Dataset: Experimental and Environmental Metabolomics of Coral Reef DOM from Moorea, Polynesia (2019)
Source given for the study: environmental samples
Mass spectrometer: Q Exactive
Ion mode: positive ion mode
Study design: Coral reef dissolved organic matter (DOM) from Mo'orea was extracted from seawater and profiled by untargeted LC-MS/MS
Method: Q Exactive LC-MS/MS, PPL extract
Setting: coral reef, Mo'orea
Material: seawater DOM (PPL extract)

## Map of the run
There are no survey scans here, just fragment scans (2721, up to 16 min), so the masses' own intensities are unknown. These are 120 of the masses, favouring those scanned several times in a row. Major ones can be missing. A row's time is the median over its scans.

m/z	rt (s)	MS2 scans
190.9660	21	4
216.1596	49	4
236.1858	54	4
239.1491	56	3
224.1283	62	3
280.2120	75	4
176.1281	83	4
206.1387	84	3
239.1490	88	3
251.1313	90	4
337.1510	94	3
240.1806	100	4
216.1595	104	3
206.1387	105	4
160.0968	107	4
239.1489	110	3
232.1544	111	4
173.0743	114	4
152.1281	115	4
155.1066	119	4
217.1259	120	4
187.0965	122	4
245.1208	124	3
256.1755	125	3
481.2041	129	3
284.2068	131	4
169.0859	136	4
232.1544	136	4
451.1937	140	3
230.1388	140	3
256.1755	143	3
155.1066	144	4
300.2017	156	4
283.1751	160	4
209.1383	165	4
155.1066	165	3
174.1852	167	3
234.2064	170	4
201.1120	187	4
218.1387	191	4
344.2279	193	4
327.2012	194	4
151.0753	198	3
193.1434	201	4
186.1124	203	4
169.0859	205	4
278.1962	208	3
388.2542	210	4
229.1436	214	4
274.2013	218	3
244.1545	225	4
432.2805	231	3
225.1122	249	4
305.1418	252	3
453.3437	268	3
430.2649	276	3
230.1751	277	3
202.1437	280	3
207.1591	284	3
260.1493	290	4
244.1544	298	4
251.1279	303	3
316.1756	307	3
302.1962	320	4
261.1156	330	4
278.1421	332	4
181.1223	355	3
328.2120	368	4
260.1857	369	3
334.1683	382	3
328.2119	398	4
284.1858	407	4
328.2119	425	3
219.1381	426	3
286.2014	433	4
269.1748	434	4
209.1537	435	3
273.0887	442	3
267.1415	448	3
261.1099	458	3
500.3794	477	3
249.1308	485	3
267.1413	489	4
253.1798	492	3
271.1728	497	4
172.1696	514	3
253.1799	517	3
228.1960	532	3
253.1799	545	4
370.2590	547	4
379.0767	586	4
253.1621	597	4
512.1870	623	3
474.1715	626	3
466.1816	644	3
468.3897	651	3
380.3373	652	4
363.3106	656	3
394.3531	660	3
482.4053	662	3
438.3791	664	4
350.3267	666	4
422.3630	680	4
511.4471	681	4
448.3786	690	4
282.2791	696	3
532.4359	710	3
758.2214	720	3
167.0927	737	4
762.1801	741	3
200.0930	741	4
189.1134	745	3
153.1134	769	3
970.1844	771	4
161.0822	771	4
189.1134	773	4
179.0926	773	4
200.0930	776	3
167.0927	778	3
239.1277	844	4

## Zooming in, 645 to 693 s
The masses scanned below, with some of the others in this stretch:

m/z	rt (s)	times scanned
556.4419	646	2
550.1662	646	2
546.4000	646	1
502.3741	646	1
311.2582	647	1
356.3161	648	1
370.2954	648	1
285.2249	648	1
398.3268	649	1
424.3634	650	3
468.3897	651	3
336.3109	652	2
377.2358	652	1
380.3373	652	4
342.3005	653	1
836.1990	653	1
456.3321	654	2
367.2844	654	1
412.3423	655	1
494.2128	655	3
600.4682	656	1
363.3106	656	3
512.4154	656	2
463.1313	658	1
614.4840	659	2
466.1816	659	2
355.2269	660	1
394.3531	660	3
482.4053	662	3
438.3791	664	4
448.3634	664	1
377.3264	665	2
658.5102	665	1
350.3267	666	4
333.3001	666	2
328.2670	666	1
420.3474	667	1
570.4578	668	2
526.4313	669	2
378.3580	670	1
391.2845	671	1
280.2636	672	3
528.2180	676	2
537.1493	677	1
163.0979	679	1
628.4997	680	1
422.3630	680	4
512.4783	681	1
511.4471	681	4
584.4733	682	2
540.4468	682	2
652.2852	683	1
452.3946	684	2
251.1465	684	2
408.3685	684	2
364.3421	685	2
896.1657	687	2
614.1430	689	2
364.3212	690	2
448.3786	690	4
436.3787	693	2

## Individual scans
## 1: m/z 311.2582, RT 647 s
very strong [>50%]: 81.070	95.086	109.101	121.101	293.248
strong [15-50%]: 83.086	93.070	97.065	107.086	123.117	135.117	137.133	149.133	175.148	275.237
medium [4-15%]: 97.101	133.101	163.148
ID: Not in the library, but it fragments like FA 20:2 offset by +1.9793 = +O -CH2. Ion C19H35O3+, neutral C19H34O3. The scaffold is a hypothesis.
Peaks:
81.070 C6H9+
83.086 C6H11+
93.070 C7H9+
95.086 C7H11+
97.065 C6H9O+
97.101 C7H13+
107.086 C8H11+
109.101 C8H13+
123.117 C9H15+
135.117 C10H15+
137.133 C10H17+
149.133 C11H17+
163.148 C12H19+
275.237 C19H31O+
293.248 C19H33O2+

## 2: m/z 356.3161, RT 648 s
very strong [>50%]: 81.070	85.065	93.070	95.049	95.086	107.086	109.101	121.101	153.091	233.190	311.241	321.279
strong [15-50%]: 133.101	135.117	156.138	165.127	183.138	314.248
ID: Composition C21H42NO3+; not identified further.
Peaks:
81.070 C6H9+
85.065 C5H9O+
93.070 C7H9+
95.049 C6H7O+
95.086 C7H11+
107.086 C8H11+
109.101 C8H13+
135.117 C10H15+
153.091 C9H13O2+
156.138 C9H18NO+
165.127 C11H17O+
183.138 C11H19O2+
321.279 C21H37O2+

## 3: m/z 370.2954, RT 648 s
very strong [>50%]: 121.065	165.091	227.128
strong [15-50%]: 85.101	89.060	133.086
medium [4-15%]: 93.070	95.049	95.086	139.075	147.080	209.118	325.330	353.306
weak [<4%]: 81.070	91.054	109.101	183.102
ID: Likely formula C21H36O4 ([M+NH4]+, ion C21H40NO4+). Likely class: Phenol ethers.
Ranked candidates for C21H36O4 [M+NH4]+:
CCCCCCC(C)(C)c1ccc(OCCOCCOCCO)cc1 (29%)
other (71%)
Peaks:
85.101 C6H13+
93.070 C7H9+
95.049 C6H7O+
95.086 C7H11+
121.065 C8H9O+
139.075 C8H11O2+
147.080 C10H11O+
165.091 C10H13O2+
227.128 C12H19O4+

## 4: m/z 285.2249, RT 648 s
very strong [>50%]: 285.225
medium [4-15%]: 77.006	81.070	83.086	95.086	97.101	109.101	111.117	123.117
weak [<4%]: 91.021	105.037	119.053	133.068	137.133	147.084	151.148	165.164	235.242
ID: Likely formula C17H32OS ([M+H]+, ion C17H33OS+).
Peaks:
77.006 C2H5OS+
81.070 C6H9+
83.086 C6H11+
91.021 C3H7OS+
95.086 C7H11+
97.101 C7H13+
105.037 C4H9OS+
109.101 C8H13+
111.117 C8H15+
119.053 C5H11OS+
123.117 C9H15+
133.068 C6H13OS+
137.133 C10H17+
147.084 C7H15OS+
151.148 C11H19+
165.164 C12H21+
235.242 C17H31+
285.225 precursor

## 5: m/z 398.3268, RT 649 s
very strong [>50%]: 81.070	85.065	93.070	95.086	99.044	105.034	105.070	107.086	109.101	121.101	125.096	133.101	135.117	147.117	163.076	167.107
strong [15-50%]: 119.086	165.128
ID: Composition C23H44NO4+; not identified further.
Peaks:
81.070 C6H9+
85.065 C5H9O+
93.070 C7H9+
95.086 C7H11+
99.044 C5H7O2+
105.034 C7H5O+
105.070 C8H9+
107.086 C8H11+
109.101 C8H13+
119.086 C9H11+
125.096 C8H13O+
135.117 C10H15+
147.117 C11H15+
163.076 C10H11O2+
165.128 C11H17O+
167.107 C10H15O2+

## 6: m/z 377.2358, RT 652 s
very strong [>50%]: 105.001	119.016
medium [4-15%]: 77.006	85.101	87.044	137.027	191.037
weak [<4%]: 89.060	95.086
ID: Likely formula C19H36O5S ([M+H]+, ion C19H37O5S+). Likely class: Carboxylic acids and derivatives.
Peaks:
77.006 C2H5OS+
85.101 C6H13+
87.044 C4H7O2+
105.001 C3H5O2S+
119.016 C4H7O2S+
137.027 C4H9O3S+
191.037 C7H11O4S+

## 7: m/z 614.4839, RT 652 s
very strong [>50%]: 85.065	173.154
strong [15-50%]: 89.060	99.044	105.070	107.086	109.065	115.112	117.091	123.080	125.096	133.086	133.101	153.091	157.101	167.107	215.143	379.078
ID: Likely formula C31H64O10 ([M+NH4]+, ion C31H68NO10+). Likely class: Organooxygen compounds.
Peaks:
85.065 C5H9O+
89.060 C4H9O2+
99.044 C5H7O2+
105.070 C8H9+
107.086 C8H11+
109.065 C7H9O+
115.112 C7H15O+
117.091 C6H13O2+
125.096 C8H13O+
153.091 C9H13O2+
157.101 C12H13+
167.107 C10H15O2+
173.154 C10H21O2+
215.143 C15H19O+

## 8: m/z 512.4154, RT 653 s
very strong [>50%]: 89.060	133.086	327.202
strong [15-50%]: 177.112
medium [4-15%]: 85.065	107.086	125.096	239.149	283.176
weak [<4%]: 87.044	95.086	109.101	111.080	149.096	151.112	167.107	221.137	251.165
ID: Likely formula C26H54O8 ([M+NH4]+, ion C26H58NO8+). Likely class: Organooxygen compounds.
Peaks:
85.065 C5H9O+
89.060 C4H9O2+
107.086 C8H11+
125.096 C8H13O+
177.112 C8H17O4+
239.149 C10H23O6+
283.176 C12H27O7+
327.202 C14H31O8+

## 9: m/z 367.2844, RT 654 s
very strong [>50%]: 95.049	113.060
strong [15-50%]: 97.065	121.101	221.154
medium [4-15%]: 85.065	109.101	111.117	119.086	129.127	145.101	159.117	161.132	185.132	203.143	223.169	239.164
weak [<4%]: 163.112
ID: Composition C22H39O4+; not identified further.
Peaks:
85.065 C5H9O+
95.049 C6H7O+
97.065 C6H9O+
109.101 C8H13+
111.117 C8H15+
113.060 C6H9O2+
119.086 C9H11+
129.127 C8H17O+
145.101 C11H13+
159.117 C12H15+
161.132 C12H17+
185.132 C14H17+
221.154 C14H21O2+
223.169 C14H23O2+
239.164 C14H23O3+

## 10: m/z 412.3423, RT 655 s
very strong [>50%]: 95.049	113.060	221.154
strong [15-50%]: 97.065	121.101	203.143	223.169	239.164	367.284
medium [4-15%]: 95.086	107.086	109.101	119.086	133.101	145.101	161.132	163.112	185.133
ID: Composition C24H46NO4+; not identified further.
Peaks:
95.049 C6H7O+
95.086 C7H11+
97.065 C6H9O+
107.086 C8H11+
109.101 C8H13+
113.060 C6H9O2+
119.086 C9H11+
145.101 C11H13+
161.132 C12H17+
163.112 C11H15O+
185.133 C14H17+
203.143 C14H19O+
221.154 C14H21O2+
223.169 C14H23O2+
239.164 C14H23O3+
367.284 C22H39O4+

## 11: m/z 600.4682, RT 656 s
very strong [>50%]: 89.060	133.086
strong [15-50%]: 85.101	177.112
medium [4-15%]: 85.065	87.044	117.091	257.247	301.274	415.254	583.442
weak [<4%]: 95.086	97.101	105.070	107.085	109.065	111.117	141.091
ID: Likely formula C30H62O10 ([M+NH4]+, ion C30H66NO10+). Likely class: Organooxygen compounds.
Ranked candidates for C30H62O10 [M+NH4]+:
CCCCCCCCCCOCC(C)OCC(C)OCCOCCOCCOCCOCCOCCOCCO (51%)
Polidocanol, CCCCCCCCCCCCOCCOCCOCCOCCOCCOCCOCCOCCOCCO (3%)
other (46%)
Peaks:
85.065 C5H9O+
85.101 C6H13+
87.044 C4H7O2+
89.060 C4H9O2+
117.091 C6H13O2+
177.112 C8H17O4+
257.247 C16H33O2+
301.274 C18H37O3+
415.254 C18H39O10+
583.442 C30H63O10+

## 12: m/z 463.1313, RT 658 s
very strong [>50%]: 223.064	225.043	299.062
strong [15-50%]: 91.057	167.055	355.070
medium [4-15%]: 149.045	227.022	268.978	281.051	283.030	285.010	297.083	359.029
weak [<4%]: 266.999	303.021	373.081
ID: [M+H-2H2O]+ of C23H25F3N2O5S; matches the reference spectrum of CC1CN(c2ccc(OC(F)(F)F)cc2)CC(C)N1S(=O)(=O)c1cccc2c1CC(C(=O)O)C2. Isomers are not excluded.
Peaks:
91.057 C4H11S+
299.062 C16H9F2N2O2+
303.021 C15H6F3N2S+
355.070 C19H10F3N2O2+
373.081 C19H15F2N2O2S+

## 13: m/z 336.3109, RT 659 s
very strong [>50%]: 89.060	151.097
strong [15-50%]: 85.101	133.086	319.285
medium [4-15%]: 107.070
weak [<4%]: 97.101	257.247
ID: [M+NH4]+ of C18H38O4; probably Triethylene Glycol Monododecyl Ether, CCCCCCCCCCCCOCCOCCOCCO or a near isomer. Likely class: Organooxygen compounds.
Peaks:
85.101 C6H13+
107.070 C4H11O3+
151.097 C6H15O4+
319.285 C18H39O4+

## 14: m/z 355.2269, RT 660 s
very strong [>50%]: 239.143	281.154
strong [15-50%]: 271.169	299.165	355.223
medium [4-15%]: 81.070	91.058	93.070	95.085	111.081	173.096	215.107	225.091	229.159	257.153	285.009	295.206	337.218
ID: Composition C23H31O3+; not identified further.
Peaks:
81.070 C6H9+
93.070 C7H9+
95.085 C7H11+
111.081 C7H11O+
173.096 C12H13O+
215.107 C14H15O2+
225.091 C15H13O2+
229.159 C16H21O+
239.143 C17H19O+
257.153 C17H21O2+
271.169 C18H23O2+
281.154 C19H21O2+
295.206 C21H27O+
299.165 C19H23O3+
355.223 precursor

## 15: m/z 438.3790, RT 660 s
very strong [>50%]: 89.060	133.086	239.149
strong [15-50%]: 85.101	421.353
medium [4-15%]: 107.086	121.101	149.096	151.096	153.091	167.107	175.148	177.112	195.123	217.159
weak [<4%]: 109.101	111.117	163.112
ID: Likely formula C23H48O6 ([M+NH4]+, ion C23H52NO6+). Likely class: Organooxygen compounds.
Peaks:
85.101 C6H13+
107.086 C8H11+
149.096 C10H13O+
151.096 C6H15O4+
153.091 C9H13O2+
167.107 C10H15O2+
175.148 C13H19+
195.123 C8H19O5+
217.159 C15H21O+
239.149 C10H23O6+
421.353 C23H49O6+

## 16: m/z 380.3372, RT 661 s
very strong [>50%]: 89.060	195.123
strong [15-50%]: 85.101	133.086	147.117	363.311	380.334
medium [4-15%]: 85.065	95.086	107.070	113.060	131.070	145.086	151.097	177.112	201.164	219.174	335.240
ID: Tentatively 3,6,9,12-Tetraoxatetracosan-1-ol, CCCCCCCCCCCCOCCOCCOCCOCCO or a related isomer (C20H42O5, [M+NH4]+). Likely class: Organooxygen compounds. A better scan would help confirm this.
Peaks:
85.065 C5H9O+
85.101 C6H13+
95.086 C7H11+
107.070 C4H11O3+
113.060 C6H9O2+
131.070 C6H11O3+
145.086 C7H13O3+
147.117 C11H15+
151.097 C6H15O4+
195.123 C8H19O5+
201.164 C15H21+
363.311 C20H43O5+
380.334 precursor

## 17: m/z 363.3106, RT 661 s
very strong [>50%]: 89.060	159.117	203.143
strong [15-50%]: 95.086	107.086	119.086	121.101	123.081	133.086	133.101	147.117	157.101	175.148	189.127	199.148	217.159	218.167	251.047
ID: Elutes with scan 16, and together they fit one molecule, C20H42O5, as [M+NH4]+ there and [M+H]+ here. The ion is then C20H43O5+.
Peaks:
95.086 C7H11+
107.086 C8H11+
119.086 C9H11+
147.117 C11H15+
159.117 C12H15+
175.148 C13H19+

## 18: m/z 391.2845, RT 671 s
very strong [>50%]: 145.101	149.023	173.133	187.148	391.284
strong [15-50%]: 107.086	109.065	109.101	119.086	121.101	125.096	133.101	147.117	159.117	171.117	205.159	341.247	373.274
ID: Composition C24H39O4+; not identified further.
Peaks:
107.086 C8H11+
109.065 C7H9O+
109.101 C8H13+
119.086 C9H11+
125.096 C8H13O+
145.101 C11H13+
147.117 C11H15+
149.023 C8H5O3+
159.117 C12H15+
171.117 C13H15+
173.133 C13H17+
187.148 C14H19+
205.159 C14H21O+
341.247 C23H33O2+
373.274 C24H37O3+
391.284 precursor

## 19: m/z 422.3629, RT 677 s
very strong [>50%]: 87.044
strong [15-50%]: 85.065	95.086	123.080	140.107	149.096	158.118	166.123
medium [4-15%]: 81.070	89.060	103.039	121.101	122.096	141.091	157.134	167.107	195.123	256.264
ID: Likely formula C26H47NO3 ([M+H]+, ion C26H48NO3+).
Peaks:
81.070 C6H9+
85.065 C5H9O+
87.044 C4H7O2+
95.086 C7H11+
103.039 C4H7O3+
122.096 C8H12N+
140.107 C8H14NO+
141.091 C8H13O2+
149.096 C10H13O+
158.118 C8H16NO2+
166.123 C10H16NO+
167.107 C10H15O2+
256.264 C16H34NO+

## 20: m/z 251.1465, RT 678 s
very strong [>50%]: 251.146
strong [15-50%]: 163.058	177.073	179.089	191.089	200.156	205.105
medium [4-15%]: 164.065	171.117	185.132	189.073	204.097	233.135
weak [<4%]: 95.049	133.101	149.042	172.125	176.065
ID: Tentative composition C15H23OS+.
Peaks:
95.049 C6H7O+
149.042 C9H9S+
163.058 C10H11S+
164.065 C10H12S+•
171.117 C13H15+
177.073 C11H13S+
179.089 C11H15S+
185.132 C14H17+
189.073 C12H13S+
191.089 C12H15S+
200.156 C15H20+•
204.097 C13H16S+•
205.105 C13H17S+
233.135 C15H21S+
251.146 precursor

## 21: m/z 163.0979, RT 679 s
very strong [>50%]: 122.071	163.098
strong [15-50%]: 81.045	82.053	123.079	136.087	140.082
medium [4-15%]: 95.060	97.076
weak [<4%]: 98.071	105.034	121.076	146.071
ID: Composition C8H11N4+; not identified further.
Peaks:
81.045 C4H5N2+
95.060 C5H7N2+
97.076 C5H9N2+
122.071 C6H8N3+
136.087 C7H10N3+
163.098 precursor

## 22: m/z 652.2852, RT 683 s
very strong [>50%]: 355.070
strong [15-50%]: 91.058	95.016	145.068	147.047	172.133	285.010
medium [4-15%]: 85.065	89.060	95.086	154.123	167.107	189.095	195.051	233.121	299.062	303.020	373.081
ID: Small ions: 172.133 C9H18NO2+, 154.123 C9H16NO+, 95.086 C7H11+, 89.060 C4H9O2+, 85.065 C5H9O+. No formula scored well. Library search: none.

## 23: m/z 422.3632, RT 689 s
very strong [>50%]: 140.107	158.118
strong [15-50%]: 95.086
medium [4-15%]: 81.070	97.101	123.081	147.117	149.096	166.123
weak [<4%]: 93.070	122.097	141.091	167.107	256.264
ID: Level 3: related to FA 18:1 amide of gamma-aminobutyric acid, with +C4H6 (+54.0470 Da). Ion C26H48NO3+, neutral C26H47NO3. The scaffold is a hypothesis.
Peaks:
81.070 C6H9+
93.070 C7H9+
95.086 C7H11+
97.101 C7H13+
140.107 C8H14NO+
141.091 C8H13O2+
147.117 C11H15+
158.118 C8H16NO2+

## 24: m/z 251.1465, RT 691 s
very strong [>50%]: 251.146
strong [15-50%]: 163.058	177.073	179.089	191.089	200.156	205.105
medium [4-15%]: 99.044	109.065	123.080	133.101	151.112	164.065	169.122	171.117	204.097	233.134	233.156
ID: Tentative composition C15H23OS+.
Peaks:
109.065 C7H9O+
151.112 C10H15O+
163.058 C10H11S+
164.065 C10H12S+•
171.117 C13H15+
177.073 C11H13S+
179.089 C11H15S+
191.089 C12H15S+
200.156 C15H20+•
204.097 C13H16S+•
205.105 C13H17S+
251.146 precursor

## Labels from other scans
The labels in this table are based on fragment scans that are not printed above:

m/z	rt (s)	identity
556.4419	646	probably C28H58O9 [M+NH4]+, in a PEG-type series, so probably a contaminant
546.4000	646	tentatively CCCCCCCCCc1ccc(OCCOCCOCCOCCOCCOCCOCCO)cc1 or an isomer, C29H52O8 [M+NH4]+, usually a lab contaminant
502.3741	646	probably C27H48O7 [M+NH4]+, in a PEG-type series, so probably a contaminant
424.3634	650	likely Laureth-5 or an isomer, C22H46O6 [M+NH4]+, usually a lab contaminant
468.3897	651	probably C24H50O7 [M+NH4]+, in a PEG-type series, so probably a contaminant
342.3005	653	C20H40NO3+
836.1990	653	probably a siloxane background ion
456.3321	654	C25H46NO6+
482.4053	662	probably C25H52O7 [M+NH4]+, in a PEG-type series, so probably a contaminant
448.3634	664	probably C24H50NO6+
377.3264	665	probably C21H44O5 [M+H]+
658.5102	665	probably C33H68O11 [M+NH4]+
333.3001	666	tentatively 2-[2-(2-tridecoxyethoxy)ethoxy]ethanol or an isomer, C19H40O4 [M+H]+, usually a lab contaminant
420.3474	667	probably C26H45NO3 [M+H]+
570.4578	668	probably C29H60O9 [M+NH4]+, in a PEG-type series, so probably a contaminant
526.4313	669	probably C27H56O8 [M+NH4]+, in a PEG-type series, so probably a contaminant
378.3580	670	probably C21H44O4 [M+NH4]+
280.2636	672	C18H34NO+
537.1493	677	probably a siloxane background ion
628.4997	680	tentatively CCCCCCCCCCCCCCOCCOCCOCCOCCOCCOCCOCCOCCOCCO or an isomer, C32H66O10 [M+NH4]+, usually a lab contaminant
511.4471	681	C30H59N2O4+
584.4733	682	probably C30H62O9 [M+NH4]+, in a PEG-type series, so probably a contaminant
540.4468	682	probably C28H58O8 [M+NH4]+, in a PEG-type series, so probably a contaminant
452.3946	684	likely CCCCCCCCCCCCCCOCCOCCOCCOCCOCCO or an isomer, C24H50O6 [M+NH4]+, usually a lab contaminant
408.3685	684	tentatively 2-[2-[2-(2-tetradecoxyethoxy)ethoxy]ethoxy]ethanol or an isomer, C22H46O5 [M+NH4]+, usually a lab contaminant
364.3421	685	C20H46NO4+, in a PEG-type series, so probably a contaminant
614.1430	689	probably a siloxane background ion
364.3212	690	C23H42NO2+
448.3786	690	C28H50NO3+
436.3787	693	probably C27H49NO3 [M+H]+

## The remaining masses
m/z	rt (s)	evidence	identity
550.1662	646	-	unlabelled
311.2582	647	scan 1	C19H35O3+
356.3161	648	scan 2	C21H42NO3+
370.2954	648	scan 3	probably C21H36O4 [M+NH4]+, in a PEG-type series, so probably a contaminant
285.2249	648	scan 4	probably C17H32OS [M+H]+
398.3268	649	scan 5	C23H44NO4+
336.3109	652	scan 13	likely Triethylene Glycol Monododecyl Ether or an isomer, C18H38O4 [M+NH4]+, usually a lab contaminant
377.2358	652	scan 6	probably C19H36O5S [M+H]+
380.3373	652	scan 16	tentatively 3,6,9,12-Tetraoxatetracosan-1-ol or an isomer, C20H42O5 [M+NH4]+, usually a lab contaminant
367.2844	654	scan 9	C22H39O4+
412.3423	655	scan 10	C24H46NO4+
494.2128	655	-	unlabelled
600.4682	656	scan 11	probably C30H62O10 [M+NH4]+, in a PEG-type series, so probably a contaminant
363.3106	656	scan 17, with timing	probably [M+H]+ of the molecule that gives 380.3373 (tentatively 3,6,9,12-Tetraoxatetracosan-1-ol or an isomer), usually a lab contaminant
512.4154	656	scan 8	probably C26H54O8 [M+NH4]+, in a PEG-type series, so probably a contaminant
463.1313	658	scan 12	putatively CC1CN(c2ccc(OC(F)(F)F)cc2)CC(C)N1S(=O)(=O)c1cccc2c1CC(C(=O)O)C2, C23H25F3N2O5S [M+H-2H2O]+
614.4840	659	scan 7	probably C31H64O10 [M+NH4]+
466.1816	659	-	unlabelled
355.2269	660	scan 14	C23H31O3+
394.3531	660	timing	probably [M+NH4]+ of the molecule that gives 377.3264 (C21H44O5)
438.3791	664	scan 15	probably C23H48O6 [M+NH4]+, in a PEG-type series, so probably a contaminant
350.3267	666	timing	probably [M+NH4]+ of the molecule that gives 333.3001 (tentatively 2-[2-(2-tridecoxyethoxy)ethoxy]ethanol or an isomer), usually a lab contaminant
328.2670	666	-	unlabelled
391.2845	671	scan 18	C24H39O4+
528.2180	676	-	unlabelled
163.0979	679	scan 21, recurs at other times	C8H11N4+ (perhaps background, or a peak's tail)
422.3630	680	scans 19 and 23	probably C26H47NO3 [M+H]+
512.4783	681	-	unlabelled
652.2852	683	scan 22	unlabelled
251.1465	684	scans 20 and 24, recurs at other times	tentatively C15H23OS+ (perhaps background, or a peak's tail)
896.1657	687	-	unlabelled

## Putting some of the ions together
- At 652 s, 2 masses probably come from one molecule, tentatively 3,6,9,12-Tetraoxatetracosan-1-ol or an isomer (C20H42O5), usually a lab contaminant: 380.3373 [M+NH4]+ and 363.3106 [M+H]+.
- At 665 s, 2 masses probably come from one molecule, C21H44O5: 377.3264 [M+H]+ and 394.3531 [M+NH4]+.
- At 666 s, 2 masses probably come from one molecule, tentatively 2-[2-(2-tridecoxyethoxy)ethoxy]ethanol or an isomer (C19H40O4), usually a lab contaminant: 333.3001 [M+H]+ and 350.3267 [M+NH4]+.